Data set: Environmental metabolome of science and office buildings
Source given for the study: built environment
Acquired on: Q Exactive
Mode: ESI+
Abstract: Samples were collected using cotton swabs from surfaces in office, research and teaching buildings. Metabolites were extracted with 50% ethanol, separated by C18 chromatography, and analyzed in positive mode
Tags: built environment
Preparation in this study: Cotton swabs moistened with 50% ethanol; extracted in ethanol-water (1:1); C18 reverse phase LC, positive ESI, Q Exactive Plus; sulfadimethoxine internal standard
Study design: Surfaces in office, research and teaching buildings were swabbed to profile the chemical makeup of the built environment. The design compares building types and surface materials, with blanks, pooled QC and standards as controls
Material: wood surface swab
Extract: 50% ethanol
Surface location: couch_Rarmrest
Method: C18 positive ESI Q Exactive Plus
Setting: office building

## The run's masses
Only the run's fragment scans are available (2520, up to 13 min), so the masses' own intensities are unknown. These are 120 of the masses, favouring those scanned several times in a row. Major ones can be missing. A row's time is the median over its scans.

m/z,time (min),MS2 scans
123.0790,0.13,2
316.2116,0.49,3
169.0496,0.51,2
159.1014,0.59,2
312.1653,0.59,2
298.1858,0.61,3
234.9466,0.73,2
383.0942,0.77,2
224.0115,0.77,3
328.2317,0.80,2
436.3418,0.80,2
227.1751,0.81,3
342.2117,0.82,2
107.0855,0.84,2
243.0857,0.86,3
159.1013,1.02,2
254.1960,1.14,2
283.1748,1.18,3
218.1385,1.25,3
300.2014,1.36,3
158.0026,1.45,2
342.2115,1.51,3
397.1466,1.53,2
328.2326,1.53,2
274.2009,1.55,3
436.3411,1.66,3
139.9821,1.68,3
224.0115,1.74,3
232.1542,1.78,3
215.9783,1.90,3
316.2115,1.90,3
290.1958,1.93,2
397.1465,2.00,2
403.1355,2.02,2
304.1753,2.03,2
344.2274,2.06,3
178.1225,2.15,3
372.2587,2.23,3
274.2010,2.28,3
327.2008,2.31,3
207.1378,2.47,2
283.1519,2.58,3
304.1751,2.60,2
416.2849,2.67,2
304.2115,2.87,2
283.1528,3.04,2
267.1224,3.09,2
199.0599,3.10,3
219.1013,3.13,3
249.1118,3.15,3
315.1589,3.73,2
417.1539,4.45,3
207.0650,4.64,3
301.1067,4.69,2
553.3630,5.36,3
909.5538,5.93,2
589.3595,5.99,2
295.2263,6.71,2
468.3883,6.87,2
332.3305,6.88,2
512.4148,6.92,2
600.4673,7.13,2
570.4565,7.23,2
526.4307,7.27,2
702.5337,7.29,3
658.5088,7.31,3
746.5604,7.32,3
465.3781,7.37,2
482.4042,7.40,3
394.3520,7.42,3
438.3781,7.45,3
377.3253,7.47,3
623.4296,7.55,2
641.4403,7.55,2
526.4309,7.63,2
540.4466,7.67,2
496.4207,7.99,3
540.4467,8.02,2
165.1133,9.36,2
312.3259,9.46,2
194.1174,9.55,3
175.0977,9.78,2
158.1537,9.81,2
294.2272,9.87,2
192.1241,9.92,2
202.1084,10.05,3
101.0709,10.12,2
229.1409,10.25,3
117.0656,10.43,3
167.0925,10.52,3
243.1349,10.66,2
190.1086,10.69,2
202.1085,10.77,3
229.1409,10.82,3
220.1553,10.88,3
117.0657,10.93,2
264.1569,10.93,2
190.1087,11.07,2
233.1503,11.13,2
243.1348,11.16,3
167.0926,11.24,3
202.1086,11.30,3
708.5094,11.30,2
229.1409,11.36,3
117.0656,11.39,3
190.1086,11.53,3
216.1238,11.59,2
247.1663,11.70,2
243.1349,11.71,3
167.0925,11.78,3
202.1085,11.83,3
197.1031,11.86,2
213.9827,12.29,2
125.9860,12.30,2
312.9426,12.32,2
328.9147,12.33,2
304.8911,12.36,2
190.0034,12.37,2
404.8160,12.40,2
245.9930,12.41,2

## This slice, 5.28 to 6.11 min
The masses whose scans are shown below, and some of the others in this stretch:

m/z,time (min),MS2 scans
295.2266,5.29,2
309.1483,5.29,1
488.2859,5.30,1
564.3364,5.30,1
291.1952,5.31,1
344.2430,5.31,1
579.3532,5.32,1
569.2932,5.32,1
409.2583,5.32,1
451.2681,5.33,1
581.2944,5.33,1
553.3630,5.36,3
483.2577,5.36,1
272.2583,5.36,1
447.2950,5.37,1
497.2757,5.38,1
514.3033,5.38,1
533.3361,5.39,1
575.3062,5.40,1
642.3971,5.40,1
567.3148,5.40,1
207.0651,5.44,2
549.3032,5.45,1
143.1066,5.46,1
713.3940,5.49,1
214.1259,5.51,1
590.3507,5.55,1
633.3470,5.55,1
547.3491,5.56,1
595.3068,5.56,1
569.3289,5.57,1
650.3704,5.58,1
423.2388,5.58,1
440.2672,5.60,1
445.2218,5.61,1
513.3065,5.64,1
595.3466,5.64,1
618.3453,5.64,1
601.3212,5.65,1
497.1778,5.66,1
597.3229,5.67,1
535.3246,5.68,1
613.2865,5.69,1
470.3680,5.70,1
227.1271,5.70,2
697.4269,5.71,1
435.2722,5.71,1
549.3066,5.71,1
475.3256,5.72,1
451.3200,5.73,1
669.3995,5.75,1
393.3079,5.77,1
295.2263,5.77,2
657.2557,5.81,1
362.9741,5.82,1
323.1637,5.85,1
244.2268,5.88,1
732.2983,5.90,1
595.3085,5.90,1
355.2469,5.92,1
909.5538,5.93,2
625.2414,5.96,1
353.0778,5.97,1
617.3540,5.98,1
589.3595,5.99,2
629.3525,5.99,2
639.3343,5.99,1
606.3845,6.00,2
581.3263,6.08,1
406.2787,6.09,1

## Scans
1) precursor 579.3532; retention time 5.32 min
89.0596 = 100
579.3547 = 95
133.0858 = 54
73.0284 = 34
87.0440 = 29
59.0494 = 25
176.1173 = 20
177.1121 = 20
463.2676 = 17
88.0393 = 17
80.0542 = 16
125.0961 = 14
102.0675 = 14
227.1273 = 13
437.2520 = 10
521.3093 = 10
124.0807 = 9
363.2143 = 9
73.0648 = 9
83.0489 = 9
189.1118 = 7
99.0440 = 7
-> By mass alone: 133.0858 C6H13O3+, 125.0961 C8H13O+, 99.0440 C5H7O2+, 89.0596 C4H9O2+, 88.0393 C3H6NO2+, 87.0440 C4H7O2+, 83.0489 C5H7O+, 73.0648 C4H9O+, 73.0284 C3H5O2+, 59.0494 C3H7O+. Often a marker: 133.0858 (polyethylene glycol unit), 89.0596 (polyethylene glycol unit); isomers are possible.

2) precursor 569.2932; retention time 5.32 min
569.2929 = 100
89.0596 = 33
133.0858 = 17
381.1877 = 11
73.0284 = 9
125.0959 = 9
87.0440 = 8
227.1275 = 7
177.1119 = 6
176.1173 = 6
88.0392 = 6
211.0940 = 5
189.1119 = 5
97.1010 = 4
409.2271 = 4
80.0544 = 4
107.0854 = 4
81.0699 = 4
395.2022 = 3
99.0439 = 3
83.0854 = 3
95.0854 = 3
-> Likely formula C27H46O11 ([M+Na]+, ion C27H46NaO11+). Another ion of the same compound would help confirm this. (p = 0.89).
Peak formulas, by exact mass:
  569.2929 C27H46NaO11+ (precursor)
  381.1877 C18H30NaO7+ (C9H16O4 lost)
  227.1275 C12H19O4+
  211.0940 C9H16NaO4+
  189.1119 C9H17O4+
  177.1119 C8H17O4+
  133.0858 C6H13O3+
  125.0959 C8H13O+
  107.0854 C8H11+
  99.0439 C5H7O2+
  97.1010 C7H13+
  95.0854 C7H11+
  89.0596 C4H9O2+
  87.0440 C4H7O2+
  83.0854 C6H11+
  81.0699 C6H9+
  73.0284 C3H5O2+

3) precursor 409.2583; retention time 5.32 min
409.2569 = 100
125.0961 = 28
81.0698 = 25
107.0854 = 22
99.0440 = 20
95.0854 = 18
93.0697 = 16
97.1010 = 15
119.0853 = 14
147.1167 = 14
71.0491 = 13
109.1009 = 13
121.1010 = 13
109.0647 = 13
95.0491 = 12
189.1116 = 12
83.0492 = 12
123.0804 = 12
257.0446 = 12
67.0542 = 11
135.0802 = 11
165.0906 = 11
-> Tentative composition C23H37O6+. Another ion of the same compound would help confirm this. (p = 0.72).
Peak formulas, by exact mass:
  409.2569 C23H37O6+ (precursor)
  189.1116 C9H17O4+
  165.0906 C10H13O2+
  147.1167 C11H15+
  135.0802 C9H11O+
  125.0961 C8H13O+
  123.0804 C8H11O+
  121.1010 C9H13+
  119.0853 C9H11+
  109.1009 C8H13+
  109.0647 C7H9O+
  107.0854 C8H11+
  99.0440 C5H7O2+
  97.1010 C7H13+
  95.0854 C7H11+
  95.0491 C6H7O+
  93.0697 C7H9+
  83.0492 C5H7O+
  81.0698 C6H9+
  71.0491 C4H7O+
  67.0542 C5H7+

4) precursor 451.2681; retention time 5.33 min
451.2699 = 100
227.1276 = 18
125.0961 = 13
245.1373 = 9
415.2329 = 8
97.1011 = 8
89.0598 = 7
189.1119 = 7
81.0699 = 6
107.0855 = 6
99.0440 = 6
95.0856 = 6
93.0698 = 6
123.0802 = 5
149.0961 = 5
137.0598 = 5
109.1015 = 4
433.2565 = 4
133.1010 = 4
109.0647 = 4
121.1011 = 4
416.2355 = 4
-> Formula only (level 4): ion C25H39O7+; adduct uncertain.
Peak formulas, by exact mass:
  451.2699 C25H39O7+ (precursor)
  245.1373 C12H21O5+
  227.1276 C12H19O4+
  189.1119 C9H17O4+
  149.0961 C10H13O+
  137.0598 C8H9O2+
  133.1010 C10H13+
  125.0961 C8H13O+
  123.0802 C8H11O+
  121.1011 C9H13+
  109.1015 C8H13+
  109.0647 C7H9O+
  107.0855 C8H11+
  99.0440 C5H7O2+
  97.1011 C7H13+
  95.0856 C7H11+
  93.0698 C7H9+
  81.0699 C6H9+

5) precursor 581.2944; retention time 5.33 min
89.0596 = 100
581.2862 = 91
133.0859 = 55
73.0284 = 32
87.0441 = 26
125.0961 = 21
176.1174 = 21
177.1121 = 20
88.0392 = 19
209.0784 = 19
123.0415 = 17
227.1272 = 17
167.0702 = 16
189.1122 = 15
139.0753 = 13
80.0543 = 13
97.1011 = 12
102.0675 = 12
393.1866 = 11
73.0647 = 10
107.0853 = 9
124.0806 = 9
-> By mass alone: 167.0702 C9H11O3+, 139.0753 C8H11O2+, 133.0859 C6H13O3+, 125.0961 C8H13O+, 107.0853 C8H11+, 97.1011 C7H13+, 89.0596 C4H9O2+, 88.0392 C3H6NO2+, 87.0441 C4H7O2+, 73.0647 C4H9O+, 73.0284 C3H5O2+. Often a marker: 133.0859 (polyethylene glycol unit), 89.0596 (polyethylene glycol unit); isomers are possible.

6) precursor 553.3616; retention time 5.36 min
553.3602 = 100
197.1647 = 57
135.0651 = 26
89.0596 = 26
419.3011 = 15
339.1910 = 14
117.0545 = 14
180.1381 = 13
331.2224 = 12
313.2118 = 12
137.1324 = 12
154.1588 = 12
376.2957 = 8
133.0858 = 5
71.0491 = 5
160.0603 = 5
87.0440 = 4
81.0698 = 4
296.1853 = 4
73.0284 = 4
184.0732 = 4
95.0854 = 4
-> Ranked ion formulas (unconfirmed): C33H49N2O5+ 0.19. By mass alone: 160.0603 C6H10NO4+, 154.1588 C10H20N+, 137.1324 C10H17+, 135.0651 C5H11O4+, 133.0858 C6H13O3+, 117.0545 C5H9O3+, 95.0854 C7H11+, 89.0596 C4H9O2+, 87.0440 C4H7O2+, 81.0698 C6H9+, 73.0284 C3H5O2+, 71.0491 C4H7O+. Often a marker: 89.0596 (polyethylene glycol unit); isomers are possible.

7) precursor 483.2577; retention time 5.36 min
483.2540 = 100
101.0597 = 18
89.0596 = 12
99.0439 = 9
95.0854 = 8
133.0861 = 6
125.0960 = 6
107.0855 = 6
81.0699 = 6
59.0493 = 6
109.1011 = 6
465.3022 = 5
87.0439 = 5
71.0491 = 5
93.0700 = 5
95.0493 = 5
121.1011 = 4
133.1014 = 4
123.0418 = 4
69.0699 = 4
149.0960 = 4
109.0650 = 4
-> Tentative composition C23H40NaO9+. Another ion of the same compound would help confirm this. (p = 0.69).
Peak formulas, by exact mass:
  483.2540 C23H40NaO9+ (precursor)
  149.0960 C10H13O+
  133.1014 C10H13+
  133.0861 C6H13O3+
  125.0960 C8H13O+
  123.0418 C5H8NaO2+
  121.1011 C9H13+
  109.1011 C8H13+
  109.0650 C7H9O+
  107.0855 C8H11+
  101.0597 C5H9O2+
  99.0439 C5H7O2+
  95.0854 C7H11+
  95.0493 C6H7O+
  93.0700 C7H9+
  89.0596 C4H9O2+
  87.0439 C4H7O2+
  81.0699 C6H9+
  71.0491 C4H7O+
  69.0699 C5H9+
  59.0493 C3H7O+

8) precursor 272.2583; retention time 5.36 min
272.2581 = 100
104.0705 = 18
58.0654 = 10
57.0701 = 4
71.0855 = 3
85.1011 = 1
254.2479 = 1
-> Likely 2-(Dodecyldimethylammonio)acetate, CCCCCCCCCCCC[N+](C)(C)CC(=O)[O-] or a close isomer (C16H33NO2, [M+H]+). (p = 0.82). Class: Carboxylic acids and derivatives.
Peak formulas, by exact mass:
  272.2581 C16H34NO2+ (precursor)
  254.2479 C16H32NO+ (H2O lost)
  104.0705 C4H10NO2+ (C12H24 lost)
  85.1011 C6H13+ (C10H21NO2 lost)
  71.0855 C5H11+
  58.0654 C3H8N+
  57.0701 C4H9+

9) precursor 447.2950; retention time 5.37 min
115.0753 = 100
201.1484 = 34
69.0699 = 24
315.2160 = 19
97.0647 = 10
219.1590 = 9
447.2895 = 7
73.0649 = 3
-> Ranked ion formulas (unconfirmed): C23H43O8+ 0.75. The first would be C23H42O8 as [M+H]+. Assuming C23H43O8+: assigned ions: 315.2160 C17H31O5+, 219.1590 C11H23O4+, 201.1484 C11H21O3+, 115.0753 C6H11O2+, 97.0647 C6H9O+, 69.0699 C5H9+.

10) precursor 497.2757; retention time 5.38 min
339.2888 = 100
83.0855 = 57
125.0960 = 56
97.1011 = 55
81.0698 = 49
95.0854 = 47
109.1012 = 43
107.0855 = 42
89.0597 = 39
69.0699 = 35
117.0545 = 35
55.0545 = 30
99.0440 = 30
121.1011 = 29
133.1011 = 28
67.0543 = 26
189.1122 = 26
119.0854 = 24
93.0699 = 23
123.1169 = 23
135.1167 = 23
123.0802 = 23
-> By mass alone: 135.1167 C10H15+, 133.1011 C10H13+, 125.0960 C8H13O+, 123.1169 C9H15+, 123.0802 C8H11O+, 121.1011 C9H13+, 119.0854 C9H11+, 117.0545 C5H9O3+, 109.1012 C8H13+, 107.0855 C8H11+, 99.0440 C5H7O2+, 97.1011 C7H13+, 95.0854 C7H11+, 93.0699 C7H9+, 89.0597 C4H9O2+, 83.0855 C6H11+, 81.0698 C6H9+, 69.0699 C5H9+, 67.0543 C5H7+, 55.0545 C4H7+. Often a marker: 89.0597 (polyethylene glycol unit); isomers are possible.

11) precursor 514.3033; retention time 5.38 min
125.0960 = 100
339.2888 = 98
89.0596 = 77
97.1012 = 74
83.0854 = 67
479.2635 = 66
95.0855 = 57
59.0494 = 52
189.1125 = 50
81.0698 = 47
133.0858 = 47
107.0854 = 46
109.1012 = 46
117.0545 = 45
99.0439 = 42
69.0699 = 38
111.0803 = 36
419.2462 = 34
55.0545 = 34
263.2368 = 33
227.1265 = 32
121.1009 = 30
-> Ranked ion formulas (unconfirmed): C23H48NO9S+ 0.15. By mass alone: 133.0858 C6H13O3+, 125.0960 C8H13O+, 121.1009 C9H13+, 117.0545 C5H9O3+, 111.0803 C7H11O+, 109.1012 C8H13+, 107.0854 C8H11+, 99.0439 C5H7O2+, 97.1012 C7H13+, 95.0855 C7H11+, 89.0596 C4H9O2+, 83.0854 C6H11+, 81.0698 C6H9+, 69.0699 C5H9+, 59.0494 C3H7O+, 55.0545 C4H7+. Often a marker: 133.0858 (polyethylene glycol unit), 89.0596 (polyethylene glycol unit); isomers are possible.

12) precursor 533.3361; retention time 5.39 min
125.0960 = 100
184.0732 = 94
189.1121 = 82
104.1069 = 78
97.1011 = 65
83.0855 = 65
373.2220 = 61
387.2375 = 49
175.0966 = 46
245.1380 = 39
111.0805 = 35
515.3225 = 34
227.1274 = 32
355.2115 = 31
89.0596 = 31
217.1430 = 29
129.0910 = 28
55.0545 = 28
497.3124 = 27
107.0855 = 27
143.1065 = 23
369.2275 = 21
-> Ranked ion formulas (unconfirmed): C26H50N2O7P+ 0.22. By mass alone: 143.1065 C8H15O2+, 129.0910 C7H13O2+, 125.0960 C8H13O+, 111.0805 C7H11O+, 107.0855 C8H11+, 104.1069 C5H14NO+, 97.1011 C7H13+, 89.0596 C4H9O2+, 83.0855 C6H11+, 55.0545 C4H7+. Often a marker: 104.1069 (choline), 89.0596 (polyethylene glycol unit); isomers are possible.

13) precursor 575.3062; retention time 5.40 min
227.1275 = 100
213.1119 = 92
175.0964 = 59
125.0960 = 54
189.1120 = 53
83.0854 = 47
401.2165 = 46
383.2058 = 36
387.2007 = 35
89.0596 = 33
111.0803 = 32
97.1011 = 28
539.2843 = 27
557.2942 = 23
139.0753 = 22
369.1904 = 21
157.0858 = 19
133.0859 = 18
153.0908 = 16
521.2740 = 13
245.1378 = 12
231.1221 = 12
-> Tentative composition C28H47O12+.
Peak formulas, by exact mass:
  557.2942 C28H45O11+ (H2O lost)
  539.2843 C28H43O10+ (2 H2O lost)
  521.2740 C28H41O9+ (3 H2O lost)
  401.2165 C20H33O8+ (C8H14O4 lost)
  387.2007 C19H31O8+ (C9H16O4 lost)
  383.2058 C20H31O7+ (C8H16O5 lost)
  369.1904 C19H29O7+
  245.1378 C12H21O5+
  231.1221 C11H19O5+
  227.1275 C12H19O4+
  213.1119 C11H17O4+
  189.1120 C9H17O4+
  175.0964 C8H15O4+
  157.0858 C8H13O3+
  153.0908 C9H13O2+
  139.0753 C8H11O2+
  133.0859 C6H13O3+
  125.0960 C8H13O+
  111.0803 C7H11O+
  97.1011 C7H13+
  89.0596 C4H9O2+
  83.0854 C6H11+

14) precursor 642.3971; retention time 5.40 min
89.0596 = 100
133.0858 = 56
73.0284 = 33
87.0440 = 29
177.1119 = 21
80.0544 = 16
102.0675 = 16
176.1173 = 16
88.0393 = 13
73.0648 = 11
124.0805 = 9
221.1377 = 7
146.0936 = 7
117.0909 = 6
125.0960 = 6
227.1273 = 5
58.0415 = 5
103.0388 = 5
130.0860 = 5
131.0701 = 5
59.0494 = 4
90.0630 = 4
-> Ranked ion formulas (unconfirmed): C35H57NNaO8+ 0.20. By mass alone: 133.0858 C6H13O3+, 125.0960 C8H13O+, 117.0909 C6H13O2+, 103.0388 C4H7O3+, 89.0596 C4H9O2+, 88.0393 C3H6NO2+, 87.0440 C4H7O2+, 73.0648 C4H9O+, 73.0284 C3H5O2+. Often a marker: 133.0858 (polyethylene glycol unit), 89.0596 (polyethylene glycol unit); isomers are possible.

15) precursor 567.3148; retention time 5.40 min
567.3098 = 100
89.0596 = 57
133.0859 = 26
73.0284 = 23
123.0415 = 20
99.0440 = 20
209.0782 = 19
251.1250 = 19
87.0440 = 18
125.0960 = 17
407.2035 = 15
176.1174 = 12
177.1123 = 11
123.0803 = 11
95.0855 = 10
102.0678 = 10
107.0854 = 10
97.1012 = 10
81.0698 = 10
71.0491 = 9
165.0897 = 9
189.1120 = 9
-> By mass alone: 133.0859 C6H13O3+, 125.0960 C8H13O+, 123.0803 C8H11O+, 107.0854 C8H11+, 99.0440 C5H7O2+, 97.1012 C7H13+, 95.0855 C7H11+, 89.0596 C4H9O2+, 87.0440 C4H7O2+, 81.0698 C6H9+, 73.0284 C3H5O2+, 71.0491 C4H7O+. Often a marker: 133.0859 (polyethylene glycol unit), 89.0596 (polyethylene glycol unit); isomers are possible.

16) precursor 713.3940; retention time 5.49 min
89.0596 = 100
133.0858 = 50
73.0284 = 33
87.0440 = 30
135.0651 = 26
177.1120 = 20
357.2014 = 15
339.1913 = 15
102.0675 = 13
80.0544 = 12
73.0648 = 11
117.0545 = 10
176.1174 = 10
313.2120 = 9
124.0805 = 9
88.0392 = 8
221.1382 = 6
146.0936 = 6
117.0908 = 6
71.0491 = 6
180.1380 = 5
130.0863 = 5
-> By mass alone: 135.0651 C5H11O4+, 133.0858 C6H13O3+, 117.0908 C6H13O2+, 117.0545 C5H9O3+, 89.0596 C4H9O2+, 88.0392 C3H6NO2+, 87.0440 C4H7O2+, 73.0648 C4H9O+, 73.0284 C3H5O2+, 71.0491 C4H7O+. Often a marker: 133.0858 (polyethylene glycol unit), 89.0596 (polyethylene glycol unit); isomers are possible.

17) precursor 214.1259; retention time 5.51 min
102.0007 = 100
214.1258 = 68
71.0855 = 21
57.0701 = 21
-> Octhilinone, CCCCCCCCn1sccc1=O; C11H19NOS, [M+H]+. No standard was run. (p = 0.97).
Ranked candidates for C11H19NOS [M+H]+:
  Octhilinone, CCCCCCCCn1sccc1=O, p=97%
  something else, p=3%
Peak formulas, by exact mass:
  214.1258 C11H20NOS+ (precursor)
  102.0007 C3H4NOS+ (C8H16 lost)
  71.0855 C5H11+ (C6H9NOS lost)
  57.0701 C4H9+ (C7H11NOS lost)

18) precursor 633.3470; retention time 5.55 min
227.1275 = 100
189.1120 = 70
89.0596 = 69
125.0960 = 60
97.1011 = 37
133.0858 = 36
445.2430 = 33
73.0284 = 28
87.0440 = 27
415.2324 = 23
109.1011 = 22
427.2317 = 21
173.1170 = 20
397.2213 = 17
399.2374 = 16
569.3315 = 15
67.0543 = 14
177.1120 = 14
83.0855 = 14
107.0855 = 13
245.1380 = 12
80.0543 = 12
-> Tentative composition C31H53O13+. Another ion of the same compound would help confirm this. (p = 0.79).
Peak formulas, by exact mass:
  569.3315 C30H49O10+ (CH2O2 + H2O lost)
  445.2430 C22H37O9+ (C9H16O4 lost)
  427.2317 C22H35O8+
  415.2324 C21H35O8+
  399.2374 C21H35O7+
  397.2213 C21H33O7+
  245.1380 C12H21O5+
  227.1275 C12H19O4+
  189.1120 C9H17O4+
  177.1120 C8H17O4+
  173.1170 C9H17O3+
  133.0858 C6H13O3+
  125.0960 C8H13O+
  109.1011 C8H13+
  107.0855 C8H11+
  97.1011 C7H13+
  89.0596 C4H9O2+
  87.0440 C4H7O2+
  83.0855 C6H11+
  73.0284 C3H5O2+
  67.0543 C5H7+

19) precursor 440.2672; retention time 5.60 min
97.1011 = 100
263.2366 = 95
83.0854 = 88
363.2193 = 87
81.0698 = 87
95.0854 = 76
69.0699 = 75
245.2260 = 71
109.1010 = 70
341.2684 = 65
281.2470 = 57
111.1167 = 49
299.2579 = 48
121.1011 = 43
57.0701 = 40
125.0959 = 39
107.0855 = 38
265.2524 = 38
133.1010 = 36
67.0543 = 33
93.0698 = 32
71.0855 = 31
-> Ranked ion formulas (unconfirmed): C20H42NO7S+ 0.84. Assuming C20H42NO7S+: assigned ions: 363.2193 C18H35O5S+, 341.2684 C20H37O4+, 299.2579 C18H35O3+, 281.2470 C18H33O2+, 265.2524 C18H33O+, 263.2366 C18H31O+, 245.2260 C18H29+, 133.1010 C10H13+, 125.0959 C8H13O+, 121.1011 C9H13+, 111.1167 C8H15+, 109.1010 C8H13+, 107.0855 C8H11+, 97.1011 C7H13+, 95.0854 C7H11+, 93.0698 C7H9+, 83.0854 C6H11+, 81.0698 C6H9+, 71.0855 C5H11+, 69.0699 C5H9+, 67.0543 C5H7+, 57.0701 C4H9+.

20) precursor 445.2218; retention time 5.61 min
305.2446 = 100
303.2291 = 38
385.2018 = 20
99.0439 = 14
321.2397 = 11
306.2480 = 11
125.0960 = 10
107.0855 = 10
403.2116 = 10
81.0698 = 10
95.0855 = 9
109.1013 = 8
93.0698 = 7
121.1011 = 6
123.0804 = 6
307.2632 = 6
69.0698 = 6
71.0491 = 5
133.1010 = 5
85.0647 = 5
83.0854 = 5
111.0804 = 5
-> Precursor loses C2H4O2 to 385.2018. By mass alone: 133.1010 C10H13+, 125.0960 C8H13O+, 123.0804 C8H11O+, 121.1011 C9H13+, 111.0804 C7H11O+, 109.1013 C8H13+, 107.0855 C8H11+, 99.0439 C5H7O2+, 95.0855 C7H11+, 93.0698 C7H9+, 85.0647 C5H9O+, 83.0854 C6H11+, 81.0698 C6H9+, 71.0491 C4H7O+, 69.0698 C5H9+.

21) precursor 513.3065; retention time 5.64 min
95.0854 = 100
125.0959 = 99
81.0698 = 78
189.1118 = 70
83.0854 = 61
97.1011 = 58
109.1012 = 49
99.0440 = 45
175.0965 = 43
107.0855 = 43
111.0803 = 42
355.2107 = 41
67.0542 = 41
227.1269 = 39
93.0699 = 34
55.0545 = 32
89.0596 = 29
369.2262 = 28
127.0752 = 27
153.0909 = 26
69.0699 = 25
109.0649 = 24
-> Ranked ion formulas (unconfirmed): C27H45O9+ 0.27. By mass alone: 153.0909 C9H13O2+, 127.0752 C7H11O2+, 125.0959 C8H13O+, 111.0803 C7H11O+, 109.1012 C8H13+, 109.0649 C7H9O+, 107.0855 C8H11+, 99.0440 C5H7O2+, 97.1011 C7H13+, 95.0854 C7H11+, 93.0699 C7H9+, 89.0596 C4H9O2+, 83.0854 C6H11+, 81.0698 C6H9+, 69.0699 C5H9+, 67.0542 C5H7+, 55.0545 C4H7+. Often a marker: 89.0596 (polyethylene glycol unit); isomers are possible.

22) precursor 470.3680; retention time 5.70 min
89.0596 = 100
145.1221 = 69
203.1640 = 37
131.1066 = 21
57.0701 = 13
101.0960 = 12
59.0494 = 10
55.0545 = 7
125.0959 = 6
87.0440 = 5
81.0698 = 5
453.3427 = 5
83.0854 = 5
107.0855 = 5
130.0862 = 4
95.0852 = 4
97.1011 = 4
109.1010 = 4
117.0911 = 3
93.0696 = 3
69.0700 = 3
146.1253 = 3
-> Likely formula C23H48O8 ([M+NH4]+, ion C23H52NO8+). (p = 0.97). Class: Organooxygen compounds.
Peak formulas, by exact mass:
  453.3427 C23H49O8+ (NH3 lost)
  203.1640 C11H23O3+
  145.1221 C8H17O2+
  131.1066 C7H15O2+
  125.0959 C8H13O+
  107.0855 C8H11+
  101.0960 C6H13O+
  89.0596 C4H9O2+
  87.0440 C4H7O2+
  83.0854 C6H11+
  81.0698 C6H9+
  59.0494 C3H7O+
  57.0701 C4H9+
  55.0545 C4H7+

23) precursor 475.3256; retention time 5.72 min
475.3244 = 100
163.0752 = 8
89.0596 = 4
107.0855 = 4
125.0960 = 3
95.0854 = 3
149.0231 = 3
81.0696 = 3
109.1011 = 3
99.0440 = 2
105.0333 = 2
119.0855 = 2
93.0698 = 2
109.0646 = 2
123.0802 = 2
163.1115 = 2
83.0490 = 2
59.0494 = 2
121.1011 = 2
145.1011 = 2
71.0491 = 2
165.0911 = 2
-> Likely formula C23H48O8 ([M+Na]+, ion C23H48NaO8+). Another ion of the same compound would help confirm this. (p = 0.80).
Peak formulas, by exact mass:
  475.3244 C23H48NaO8+ (precursor)
  165.0911 C10H13O2+
  163.1115 C11H15O+
  163.0752 C10H11O2+
  145.1011 C11H13+
  125.0960 C8H13O+
  123.0802 C8H11O+
  121.1011 C9H13+
  119.0855 C9H11+
  109.1011 C8H13+
  109.0646 C7H9O+
  107.0855 C8H11+
  105.0333 C7H5O+
  99.0440 C5H7O2+
  95.0854 C7H11+
  93.0698 C7H9+
  89.0596 C4H9O2+
  83.0490 C5H7O+
  81.0696 C6H9+
  71.0491 C4H7O+
  59.0494 C3H7O+

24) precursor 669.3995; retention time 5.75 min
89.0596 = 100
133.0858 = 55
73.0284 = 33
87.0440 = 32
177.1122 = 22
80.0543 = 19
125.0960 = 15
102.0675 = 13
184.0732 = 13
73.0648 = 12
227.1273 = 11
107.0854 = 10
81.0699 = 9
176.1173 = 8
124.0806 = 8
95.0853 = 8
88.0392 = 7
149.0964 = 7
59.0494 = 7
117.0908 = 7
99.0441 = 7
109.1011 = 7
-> Ranked ion formulas (unconfirmed): C39H57O9+ 0.68. The first would be C39H56O9 as [M+H]+. Assuming C39H57O9+: assigned ions: 227.1273 C12H19O4+, 149.0964 C10H13O+, 125.0960 C8H13O+, 117.0908 C6H13O2+, 109.1011 C8H13+, 107.0854 C8H11+, 99.0441 C5H7O2+, 95.0853 C7H11+, 87.0440 C4H7O2+, 81.0699 C6H9+, 73.0648 C4H9O+, 73.0284 C3H5O2+, 59.0494 C3H7O+.

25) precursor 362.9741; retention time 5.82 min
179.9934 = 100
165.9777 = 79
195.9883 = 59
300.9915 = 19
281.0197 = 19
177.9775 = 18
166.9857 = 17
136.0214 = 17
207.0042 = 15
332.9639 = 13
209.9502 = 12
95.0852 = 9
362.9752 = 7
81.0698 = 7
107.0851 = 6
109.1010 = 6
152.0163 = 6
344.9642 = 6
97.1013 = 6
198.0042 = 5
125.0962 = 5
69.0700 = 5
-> Precursor loses CH2O to 332.9639. By mass alone: 125.0962 C8H13O+, 109.1010 C8H13+, 107.0851 C8H11+, 97.1013 C7H13+, 95.0852 C7H11+, 81.0698 C6H9+, 69.0700 C5H9+.

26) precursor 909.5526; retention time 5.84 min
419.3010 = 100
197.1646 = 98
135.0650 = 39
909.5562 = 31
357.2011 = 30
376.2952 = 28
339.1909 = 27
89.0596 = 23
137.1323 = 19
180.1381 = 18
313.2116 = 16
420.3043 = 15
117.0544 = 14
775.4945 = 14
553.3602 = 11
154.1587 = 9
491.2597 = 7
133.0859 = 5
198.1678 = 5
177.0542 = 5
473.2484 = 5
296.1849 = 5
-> By mass alone: 154.1587 C10H20N+, 137.1323 C10H17+, 135.0650 C5H11O4+, 133.0859 C6H13O3+, 117.0544 C5H9O3+, 89.0596 C4H9O2+. Often a marker: 89.0596 (polyethylene glycol unit); isomers are possible.

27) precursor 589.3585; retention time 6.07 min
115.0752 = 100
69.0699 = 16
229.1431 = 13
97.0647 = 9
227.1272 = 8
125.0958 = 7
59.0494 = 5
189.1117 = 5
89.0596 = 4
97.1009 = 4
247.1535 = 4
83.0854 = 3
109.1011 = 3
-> Tentative composition C30H53O11+. Another ion of the same compound would help confirm this. (p = 0.74).
Peak formulas, by exact mass:
  229.1431 C12H21O4+
  227.1272 C12H19O4+
  189.1117 C9H17O4+
  125.0958 C8H13O+
  115.0752 C6H11O2+
  97.0647 C6H9O+
  89.0596 C4H9O2+
  69.0699 C5H9+
  59.0494 C3H7O+

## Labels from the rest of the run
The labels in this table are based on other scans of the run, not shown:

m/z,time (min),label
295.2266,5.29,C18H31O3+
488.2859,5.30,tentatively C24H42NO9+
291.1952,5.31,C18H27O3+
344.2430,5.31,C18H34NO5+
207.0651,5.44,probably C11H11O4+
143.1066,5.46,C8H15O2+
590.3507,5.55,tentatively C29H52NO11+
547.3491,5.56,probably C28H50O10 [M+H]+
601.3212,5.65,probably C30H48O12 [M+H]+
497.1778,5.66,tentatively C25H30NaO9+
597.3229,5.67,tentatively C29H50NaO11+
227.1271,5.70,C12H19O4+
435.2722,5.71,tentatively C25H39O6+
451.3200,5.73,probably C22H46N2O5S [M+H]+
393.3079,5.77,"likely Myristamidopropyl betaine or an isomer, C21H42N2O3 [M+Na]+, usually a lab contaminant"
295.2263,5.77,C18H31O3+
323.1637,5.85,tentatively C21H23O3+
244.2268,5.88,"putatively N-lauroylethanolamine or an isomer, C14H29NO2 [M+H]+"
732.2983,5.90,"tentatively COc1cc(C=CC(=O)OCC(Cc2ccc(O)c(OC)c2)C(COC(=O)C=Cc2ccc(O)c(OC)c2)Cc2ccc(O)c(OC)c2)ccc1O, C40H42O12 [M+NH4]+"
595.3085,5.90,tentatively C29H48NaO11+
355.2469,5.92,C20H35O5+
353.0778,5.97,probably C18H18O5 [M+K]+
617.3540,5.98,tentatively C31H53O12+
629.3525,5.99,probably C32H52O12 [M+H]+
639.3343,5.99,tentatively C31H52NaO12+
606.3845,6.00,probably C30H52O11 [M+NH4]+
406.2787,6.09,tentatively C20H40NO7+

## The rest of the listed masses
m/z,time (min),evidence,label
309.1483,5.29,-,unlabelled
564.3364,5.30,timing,probably [M+NH4]+ of the molecule that gives 569.2932 (C27H46O11)
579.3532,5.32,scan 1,unlabelled
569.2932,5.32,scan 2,probably C27H46O11 [M+Na]+
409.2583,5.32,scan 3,tentatively C23H37O6+
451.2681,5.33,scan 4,C25H39O7+
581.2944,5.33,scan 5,unlabelled
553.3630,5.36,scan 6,unlabelled
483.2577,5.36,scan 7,tentatively C23H40NaO9+
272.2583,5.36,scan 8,"likely 2-(Dodecyldimethylammonio)acetate or an isomer, C16H33NO2 [M+H]+, usually a lab contaminant"
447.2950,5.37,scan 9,unlabelled
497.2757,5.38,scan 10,unlabelled
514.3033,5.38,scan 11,unlabelled
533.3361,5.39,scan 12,unlabelled
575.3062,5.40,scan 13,tentatively C28H47O12+
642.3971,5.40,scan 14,unlabelled
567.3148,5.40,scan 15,unlabelled
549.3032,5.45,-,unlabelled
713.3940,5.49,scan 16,unlabelled
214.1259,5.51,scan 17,"Octhilinone, C11H19NOS [M+H]+, usually a lab contaminant"
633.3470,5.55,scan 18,tentatively C31H53O13+
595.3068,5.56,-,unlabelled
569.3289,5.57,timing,probably [M+Na]+ of the molecule that gives 547.3491 (C28H50O10)
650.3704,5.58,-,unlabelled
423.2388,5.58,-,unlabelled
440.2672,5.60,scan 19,unlabelled
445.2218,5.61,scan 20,unlabelled
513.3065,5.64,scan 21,unlabelled
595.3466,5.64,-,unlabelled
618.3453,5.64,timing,probably [M+NH4]+ of the molecule that gives 601.3212 (C30H48O12)
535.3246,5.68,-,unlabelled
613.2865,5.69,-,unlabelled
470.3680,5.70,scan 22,probably C23H48O8 [M+NH4]+
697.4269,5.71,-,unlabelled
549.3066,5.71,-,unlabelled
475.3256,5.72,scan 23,probably C23H48O8 [M+Na]+
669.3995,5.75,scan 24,unlabelled
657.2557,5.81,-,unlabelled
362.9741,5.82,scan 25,unlabelled
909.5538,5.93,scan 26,unlabelled
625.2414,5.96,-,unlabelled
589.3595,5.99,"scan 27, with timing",probably [M+H]+ of the molecule that gives 606.3845 (C30H52O11)
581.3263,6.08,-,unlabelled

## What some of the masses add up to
- At 5.32 min, 2 masses probably come from one molecule, C27H46O11: 569.2932 [M+Na]+ and 564.3364 [M+NH4]+.
- At 5.56 min, 2 masses probably come from one molecule, C28H50O10: 547.3491 [M+H]+ and 569.3289 [M+Na]+.
- At 5.65 min, 2 masses probably come from one molecule, C30H48O12: 601.3212 [M+H]+ and 618.3453 [M+NH4]+.
- At 6.00 min, 2 masses probably come from one molecule, C30H52O11: 606.3845 [M+NH4]+ and 589.3595 [M+H]+.